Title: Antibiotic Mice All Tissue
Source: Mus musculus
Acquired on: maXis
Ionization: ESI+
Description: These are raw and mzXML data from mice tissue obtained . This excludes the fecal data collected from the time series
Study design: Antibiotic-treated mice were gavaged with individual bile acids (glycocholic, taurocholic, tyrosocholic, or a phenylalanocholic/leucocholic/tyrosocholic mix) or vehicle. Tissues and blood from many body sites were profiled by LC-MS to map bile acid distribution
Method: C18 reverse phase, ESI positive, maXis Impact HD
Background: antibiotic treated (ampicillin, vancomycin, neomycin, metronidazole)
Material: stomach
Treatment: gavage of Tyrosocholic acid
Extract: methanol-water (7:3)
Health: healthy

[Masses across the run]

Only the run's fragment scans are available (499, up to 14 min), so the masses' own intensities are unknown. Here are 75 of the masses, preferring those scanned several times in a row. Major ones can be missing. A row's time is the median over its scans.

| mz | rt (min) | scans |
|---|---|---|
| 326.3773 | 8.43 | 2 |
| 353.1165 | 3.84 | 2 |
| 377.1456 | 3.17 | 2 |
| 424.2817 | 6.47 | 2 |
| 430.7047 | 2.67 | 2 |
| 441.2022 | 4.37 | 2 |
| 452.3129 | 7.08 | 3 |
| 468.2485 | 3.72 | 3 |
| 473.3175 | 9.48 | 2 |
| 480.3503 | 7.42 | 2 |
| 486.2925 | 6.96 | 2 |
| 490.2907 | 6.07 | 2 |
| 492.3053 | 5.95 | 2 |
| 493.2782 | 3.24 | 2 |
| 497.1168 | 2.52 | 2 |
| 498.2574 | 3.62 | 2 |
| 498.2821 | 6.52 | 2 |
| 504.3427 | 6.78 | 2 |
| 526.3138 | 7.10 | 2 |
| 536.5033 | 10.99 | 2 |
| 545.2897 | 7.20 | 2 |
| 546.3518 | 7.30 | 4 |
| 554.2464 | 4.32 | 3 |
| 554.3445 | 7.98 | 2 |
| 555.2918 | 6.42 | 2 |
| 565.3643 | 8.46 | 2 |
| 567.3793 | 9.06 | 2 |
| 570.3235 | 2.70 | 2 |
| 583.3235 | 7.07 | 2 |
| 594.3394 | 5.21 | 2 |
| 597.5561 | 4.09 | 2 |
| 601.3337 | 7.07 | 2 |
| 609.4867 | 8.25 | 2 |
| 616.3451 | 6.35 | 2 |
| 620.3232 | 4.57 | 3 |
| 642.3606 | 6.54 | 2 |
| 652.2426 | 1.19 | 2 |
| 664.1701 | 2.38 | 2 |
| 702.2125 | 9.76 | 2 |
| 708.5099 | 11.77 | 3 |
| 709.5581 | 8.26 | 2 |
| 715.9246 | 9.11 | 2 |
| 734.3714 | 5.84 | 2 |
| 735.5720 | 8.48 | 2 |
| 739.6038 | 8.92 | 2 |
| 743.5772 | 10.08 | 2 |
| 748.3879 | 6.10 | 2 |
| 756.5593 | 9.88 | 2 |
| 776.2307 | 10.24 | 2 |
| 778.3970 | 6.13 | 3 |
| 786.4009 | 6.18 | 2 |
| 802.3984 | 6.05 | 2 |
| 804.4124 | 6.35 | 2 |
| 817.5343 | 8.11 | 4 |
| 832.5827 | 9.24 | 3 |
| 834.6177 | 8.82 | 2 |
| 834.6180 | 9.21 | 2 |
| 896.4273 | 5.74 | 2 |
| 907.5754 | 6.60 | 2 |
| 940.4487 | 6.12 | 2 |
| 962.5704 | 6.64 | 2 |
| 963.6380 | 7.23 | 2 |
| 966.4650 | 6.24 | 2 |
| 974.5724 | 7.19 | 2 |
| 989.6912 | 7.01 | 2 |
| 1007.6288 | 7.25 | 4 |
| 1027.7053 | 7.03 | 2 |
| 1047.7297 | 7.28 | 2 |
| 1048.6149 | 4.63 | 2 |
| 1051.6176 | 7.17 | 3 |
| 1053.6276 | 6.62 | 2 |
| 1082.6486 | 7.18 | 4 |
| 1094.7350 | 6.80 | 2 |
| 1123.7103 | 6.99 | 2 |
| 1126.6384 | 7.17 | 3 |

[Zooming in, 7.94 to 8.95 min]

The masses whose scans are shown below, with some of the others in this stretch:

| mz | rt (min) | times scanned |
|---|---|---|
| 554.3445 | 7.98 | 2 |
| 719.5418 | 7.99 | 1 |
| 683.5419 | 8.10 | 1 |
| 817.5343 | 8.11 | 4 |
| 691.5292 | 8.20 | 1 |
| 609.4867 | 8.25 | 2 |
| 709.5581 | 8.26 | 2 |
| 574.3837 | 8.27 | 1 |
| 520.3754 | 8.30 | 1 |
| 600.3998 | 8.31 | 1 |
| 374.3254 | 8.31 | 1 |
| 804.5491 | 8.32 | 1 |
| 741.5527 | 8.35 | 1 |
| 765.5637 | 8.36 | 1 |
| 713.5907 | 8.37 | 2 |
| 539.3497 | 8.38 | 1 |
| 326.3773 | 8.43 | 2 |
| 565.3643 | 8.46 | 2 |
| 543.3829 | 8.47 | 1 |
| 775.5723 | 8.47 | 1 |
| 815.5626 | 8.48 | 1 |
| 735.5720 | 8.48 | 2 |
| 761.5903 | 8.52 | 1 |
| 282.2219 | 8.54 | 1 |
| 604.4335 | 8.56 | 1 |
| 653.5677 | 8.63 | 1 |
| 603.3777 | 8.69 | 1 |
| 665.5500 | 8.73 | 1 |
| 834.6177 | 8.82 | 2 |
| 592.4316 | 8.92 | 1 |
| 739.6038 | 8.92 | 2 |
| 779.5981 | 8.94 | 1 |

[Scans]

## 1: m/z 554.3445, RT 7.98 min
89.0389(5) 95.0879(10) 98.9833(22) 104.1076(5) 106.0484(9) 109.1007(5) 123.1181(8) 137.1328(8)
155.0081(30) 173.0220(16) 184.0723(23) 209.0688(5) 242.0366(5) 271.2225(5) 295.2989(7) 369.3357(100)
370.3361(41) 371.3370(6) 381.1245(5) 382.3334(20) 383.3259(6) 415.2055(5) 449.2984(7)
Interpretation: Likely the lipid LPS 20:0 (C26H52NO9P, [M+H]+).
Peak assignments: m/z 415.2055 C17H36O9P+ (C9H17N lost); m/z 369.3357 C23H45O3+ (C3H8NO6P lost); m/z 295.2989 C20H39O+; m/z 184.0723 C5H15NO4P+; m/z 137.1328 C10H17+; m/z 109.1007 C8H13+; m/z 104.1076 C5H14NO+; m/z 98.9833 H4O4P+; m/z 89.0389 C7H5+

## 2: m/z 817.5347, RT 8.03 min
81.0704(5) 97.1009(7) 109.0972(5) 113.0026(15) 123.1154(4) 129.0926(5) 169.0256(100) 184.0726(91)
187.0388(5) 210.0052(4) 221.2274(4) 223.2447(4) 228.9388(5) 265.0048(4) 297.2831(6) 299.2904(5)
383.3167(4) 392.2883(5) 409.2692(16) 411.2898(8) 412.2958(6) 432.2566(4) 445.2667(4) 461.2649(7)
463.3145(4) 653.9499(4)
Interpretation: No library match. Formula: undetermined. By mass alone: 97.1009 C7H13+, 81.0704 C6H9+.

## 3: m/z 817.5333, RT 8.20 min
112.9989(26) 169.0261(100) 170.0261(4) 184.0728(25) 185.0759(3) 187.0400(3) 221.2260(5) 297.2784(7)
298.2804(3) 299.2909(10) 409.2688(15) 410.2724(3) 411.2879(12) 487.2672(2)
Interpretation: Ion formula probably C40H83O12P2+.
Peak assignments: m/z 411.2879 C27H39O3+; m/z 409.2688 C20H42O6P+; m/z 297.2784 C19H37O2+; m/z 221.2260 C16H29+; m/z 169.0261 C4H10O5P+; m/z 112.9989 CH6O4P+
Structure candidates for C20H41O6P [2M+H]+, most likely first: CCCCCCCCCCCCCCCC1OCC(COP(=O)(O)OC)O1 (in silico), p=0.19; other, p=0.81

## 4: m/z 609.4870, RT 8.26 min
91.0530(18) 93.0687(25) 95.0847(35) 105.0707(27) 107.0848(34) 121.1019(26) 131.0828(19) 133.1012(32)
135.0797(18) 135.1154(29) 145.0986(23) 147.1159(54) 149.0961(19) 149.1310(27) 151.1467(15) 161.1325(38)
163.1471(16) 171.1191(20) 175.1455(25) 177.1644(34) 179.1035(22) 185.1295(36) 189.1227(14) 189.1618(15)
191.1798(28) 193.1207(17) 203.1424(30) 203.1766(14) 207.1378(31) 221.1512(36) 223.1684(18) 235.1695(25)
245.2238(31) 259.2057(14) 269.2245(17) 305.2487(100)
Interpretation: Composition C40H65O4+; not identified further. This scan alone may not settle the call.
Peak assignments: m/z 269.2245 C20H29+; m/z 259.2057 C18H27O+; m/z 235.1695 C15H23O2+; m/z 223.1684 C14H23O2+; m/z 207.1378 C13H19O2+; m/z 203.1424 C14H19O+; m/z 193.1207 C12H17O2+; m/z 163.1471 C12H19+; m/z 161.1325 C12H17+; m/z 151.1467 C11H19+; m/z 149.1310 C11H17+; m/z 149.0961 C10H13O+; m/z 147.1159 C11H15+; m/z 135.1154 C10H15+; m/z 135.0797 C9H11O+; m/z 133.1012 C10H13+; m/z 107.0848 C8H11+; m/z 95.0847 C7H11+; m/z 93.0687 C7H9+; m/z 91.0530 C7H7+

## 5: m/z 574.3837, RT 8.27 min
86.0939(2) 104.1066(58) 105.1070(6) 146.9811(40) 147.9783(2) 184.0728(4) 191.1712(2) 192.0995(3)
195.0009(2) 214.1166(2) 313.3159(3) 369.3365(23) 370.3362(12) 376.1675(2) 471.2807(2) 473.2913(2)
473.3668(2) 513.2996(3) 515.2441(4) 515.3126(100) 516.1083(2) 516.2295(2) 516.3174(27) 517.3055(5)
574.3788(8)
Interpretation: Composition C28H58NNaO7P+; not identified further. Class: Glycerophospholipids.
Peak assignments: m/z 574.3788 C28H58NNaO7P+ (precursor); m/z 369.3365 C23H45O3+; m/z 146.9811 C2H5NaO4P+; m/z 104.1066 C5H14NO+

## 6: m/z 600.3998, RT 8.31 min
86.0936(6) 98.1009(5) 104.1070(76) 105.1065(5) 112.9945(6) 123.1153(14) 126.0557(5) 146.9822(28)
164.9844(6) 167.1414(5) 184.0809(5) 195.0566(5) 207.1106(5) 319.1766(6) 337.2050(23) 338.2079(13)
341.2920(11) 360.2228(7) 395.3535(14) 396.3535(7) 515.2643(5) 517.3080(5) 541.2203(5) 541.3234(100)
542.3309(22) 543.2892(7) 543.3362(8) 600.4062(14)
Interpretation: Likely formula C30H60NO7P ([M+Na]+, ion C30H60NNaO7P+). Class: Glycerophospholipids.
Peak assignments: m/z 541.3234 C27H51NaO7P+ (C3H9N lost); m/z 395.3535 C28H45N+•; m/z 338.2079 C15H33NO5P+; m/z 104.1070 C5H14NO+

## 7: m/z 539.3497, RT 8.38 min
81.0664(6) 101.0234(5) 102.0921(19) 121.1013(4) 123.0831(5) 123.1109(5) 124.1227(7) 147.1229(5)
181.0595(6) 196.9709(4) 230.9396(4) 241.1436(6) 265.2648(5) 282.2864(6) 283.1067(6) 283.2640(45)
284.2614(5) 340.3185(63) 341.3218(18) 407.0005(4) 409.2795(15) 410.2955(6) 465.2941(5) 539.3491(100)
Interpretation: Ion formula probably C27H52N2NaO5S+. Another ion of the same compound would help confirm this.

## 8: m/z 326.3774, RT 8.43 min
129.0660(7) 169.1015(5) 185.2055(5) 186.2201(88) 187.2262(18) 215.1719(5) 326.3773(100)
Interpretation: Didecyl-dimethylammonium, CCCCCCCCCC[N+](C)(C)CCCCCCCCCC or a close isomer (C22H48N, [M]+).
Peak assignments: m/z 326.3773 C22H48N+ (precursor); m/z 186.2201 C12H28N+ (C10H20 lost)
Structure candidates for C22H48N [M]+, most likely first: Didecyl-dimethylammonium, CCCCCCCCCC[N+](C)(C)CCCCCCCCCC, p=0.47; other, p=0.53

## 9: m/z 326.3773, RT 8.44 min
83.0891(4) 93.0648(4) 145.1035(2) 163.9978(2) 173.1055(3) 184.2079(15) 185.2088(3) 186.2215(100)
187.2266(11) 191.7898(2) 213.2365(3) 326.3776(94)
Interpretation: Composition C22H48N+; not identified further. Class: Organonitrogen compounds. This scan alone may not settle the call.
Peak assignments: m/z 326.3776 C22H48N+ (precursor); m/z 186.2215 C12H28N+ (C10H20 lost)

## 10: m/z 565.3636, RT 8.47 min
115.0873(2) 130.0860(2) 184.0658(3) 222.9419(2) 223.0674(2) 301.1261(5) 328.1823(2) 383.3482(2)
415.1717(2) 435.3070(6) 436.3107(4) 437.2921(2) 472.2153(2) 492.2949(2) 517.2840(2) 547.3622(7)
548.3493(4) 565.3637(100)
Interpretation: Likely formula C29H54N2O5S ([M+Na]+, ion C29H54N2NaO5S+). Another ion of the same compound would help confirm this.
Peak assignments: m/z 565.3637 C29H54N2NaO5S+ (precursor); m/z 492.2949 C25H45N2NaO4S+•; m/z 301.1261 C18H21O2S+; m/z 223.0674 C8H12N2NaO4+; m/z 184.0658 C8H12N2OS+•; m/z 130.0860 C6H12NO2+

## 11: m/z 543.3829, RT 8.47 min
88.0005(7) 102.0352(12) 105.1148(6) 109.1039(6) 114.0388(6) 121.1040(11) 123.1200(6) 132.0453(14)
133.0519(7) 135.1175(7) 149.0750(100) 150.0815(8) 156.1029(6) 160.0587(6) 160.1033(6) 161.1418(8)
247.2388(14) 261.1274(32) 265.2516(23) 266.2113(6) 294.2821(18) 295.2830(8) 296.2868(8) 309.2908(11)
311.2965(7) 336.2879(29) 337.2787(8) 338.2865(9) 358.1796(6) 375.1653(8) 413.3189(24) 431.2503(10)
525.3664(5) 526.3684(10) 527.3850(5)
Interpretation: Elutes with scan 10, and the two masses fit one molecule, C29H54N2O5S, as [M+Na]+ there and [M+H]+ here. That would make the ion C29H55N2O5S+.

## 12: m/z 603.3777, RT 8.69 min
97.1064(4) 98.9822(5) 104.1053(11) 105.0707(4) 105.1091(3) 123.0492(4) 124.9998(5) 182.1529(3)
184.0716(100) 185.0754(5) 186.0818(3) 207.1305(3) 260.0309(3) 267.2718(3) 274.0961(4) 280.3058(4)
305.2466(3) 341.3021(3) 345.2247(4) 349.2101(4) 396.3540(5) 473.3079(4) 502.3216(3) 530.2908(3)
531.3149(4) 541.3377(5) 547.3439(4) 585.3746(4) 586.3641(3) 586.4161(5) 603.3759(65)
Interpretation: A weak lead: PC 22:4, C30H52NO8P, [M+NH4]+.
Peak assignments: m/z 603.3759 C30H56N2O8P+ (precursor); m/z 541.3377 C28H50N2O6P+ (C2H6O2 lost); m/z 124.9998 C2H6O4P+

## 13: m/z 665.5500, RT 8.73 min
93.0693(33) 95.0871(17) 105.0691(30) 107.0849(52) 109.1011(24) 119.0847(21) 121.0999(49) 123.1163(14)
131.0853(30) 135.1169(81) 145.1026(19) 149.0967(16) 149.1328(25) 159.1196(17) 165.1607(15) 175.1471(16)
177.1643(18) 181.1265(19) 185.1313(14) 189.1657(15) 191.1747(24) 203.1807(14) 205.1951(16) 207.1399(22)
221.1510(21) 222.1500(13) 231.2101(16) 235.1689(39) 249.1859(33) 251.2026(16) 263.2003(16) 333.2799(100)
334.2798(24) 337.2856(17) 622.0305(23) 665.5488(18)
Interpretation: Composition C44H73O4+; not identified further.

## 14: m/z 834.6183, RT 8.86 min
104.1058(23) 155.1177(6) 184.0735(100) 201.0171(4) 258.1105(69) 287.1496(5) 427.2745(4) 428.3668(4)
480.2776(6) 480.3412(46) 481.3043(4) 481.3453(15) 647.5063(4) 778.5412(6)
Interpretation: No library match. Formula: undetermined. By mass alone: 155.1177 C8H15N2O+, 104.1058 C5H14NO+. Often a marker: 104.1058 (choline); isomers are possible.

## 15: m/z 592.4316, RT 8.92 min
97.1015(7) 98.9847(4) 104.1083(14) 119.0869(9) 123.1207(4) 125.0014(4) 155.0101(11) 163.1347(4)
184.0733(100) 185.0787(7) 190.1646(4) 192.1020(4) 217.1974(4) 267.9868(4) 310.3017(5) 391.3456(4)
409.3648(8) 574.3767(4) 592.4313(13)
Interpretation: Likely formula C31H62NO7P ([M+H]+, ion C31H63NO7P+). Class: Glycerophospholipids.
Peak assignments: m/z 592.4313 C31H63NO7P+ (precursor); m/z 409.3648 C26H49O3+ (C5H14NO4P lost); m/z 184.0733 C5H15NO4P+; m/z 155.0101 C3H8O5P+; m/z 97.1015 C7H13+

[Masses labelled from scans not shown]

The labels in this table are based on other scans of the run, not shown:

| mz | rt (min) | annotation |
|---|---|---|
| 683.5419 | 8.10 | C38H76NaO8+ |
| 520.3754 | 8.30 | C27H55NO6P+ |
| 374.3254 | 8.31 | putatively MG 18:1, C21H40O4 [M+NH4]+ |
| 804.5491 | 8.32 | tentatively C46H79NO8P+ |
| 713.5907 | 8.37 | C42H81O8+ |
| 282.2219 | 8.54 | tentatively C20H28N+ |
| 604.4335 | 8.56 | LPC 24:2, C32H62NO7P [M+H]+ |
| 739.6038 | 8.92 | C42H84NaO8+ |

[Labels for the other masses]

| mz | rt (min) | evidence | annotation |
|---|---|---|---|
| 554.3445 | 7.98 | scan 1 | likely LPS 20:0, C26H52NO9P [M+H]+ |
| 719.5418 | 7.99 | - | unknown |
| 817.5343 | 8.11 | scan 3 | tentatively C40H83O12P2+ |
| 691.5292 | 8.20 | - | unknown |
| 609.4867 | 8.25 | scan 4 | probably C40H65O4+ |
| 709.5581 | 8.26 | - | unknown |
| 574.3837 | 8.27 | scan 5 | C28H58NNaO7P+ |
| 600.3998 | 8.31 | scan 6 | probably C30H60NO7P [M+Na]+ |
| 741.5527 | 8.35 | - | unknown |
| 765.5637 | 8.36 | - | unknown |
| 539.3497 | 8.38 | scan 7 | tentatively C27H52N2NaO5S+ |
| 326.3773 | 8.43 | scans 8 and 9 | Didecyl-dimethylammonium or an isomer, C22H48N [M]+, usually a lab contaminant |
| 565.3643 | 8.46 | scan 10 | probably C29H54N2O5S [M+Na]+ |
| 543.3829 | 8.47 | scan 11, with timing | probably [M+H]+ of the molecule that gives 565.3643 (C29H54N2O5S) |
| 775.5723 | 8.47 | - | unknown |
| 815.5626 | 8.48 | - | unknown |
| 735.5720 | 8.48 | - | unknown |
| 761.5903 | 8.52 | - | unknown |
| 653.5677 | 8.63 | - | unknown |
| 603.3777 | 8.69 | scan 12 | tentatively PC 22:4, C30H52NO8P [M+NH4]+ |
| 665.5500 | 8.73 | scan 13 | probably C44H73O4+ |
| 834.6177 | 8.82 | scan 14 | unknown |
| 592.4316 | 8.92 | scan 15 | probably C31H62NO7P [M+H]+ |
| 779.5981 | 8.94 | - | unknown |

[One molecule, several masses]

- At 8.46 min, 2 masses probably come from one molecule, C29H54N2O5S: 565.3643 [M+Na]+ and 543.3829 [M+H]+.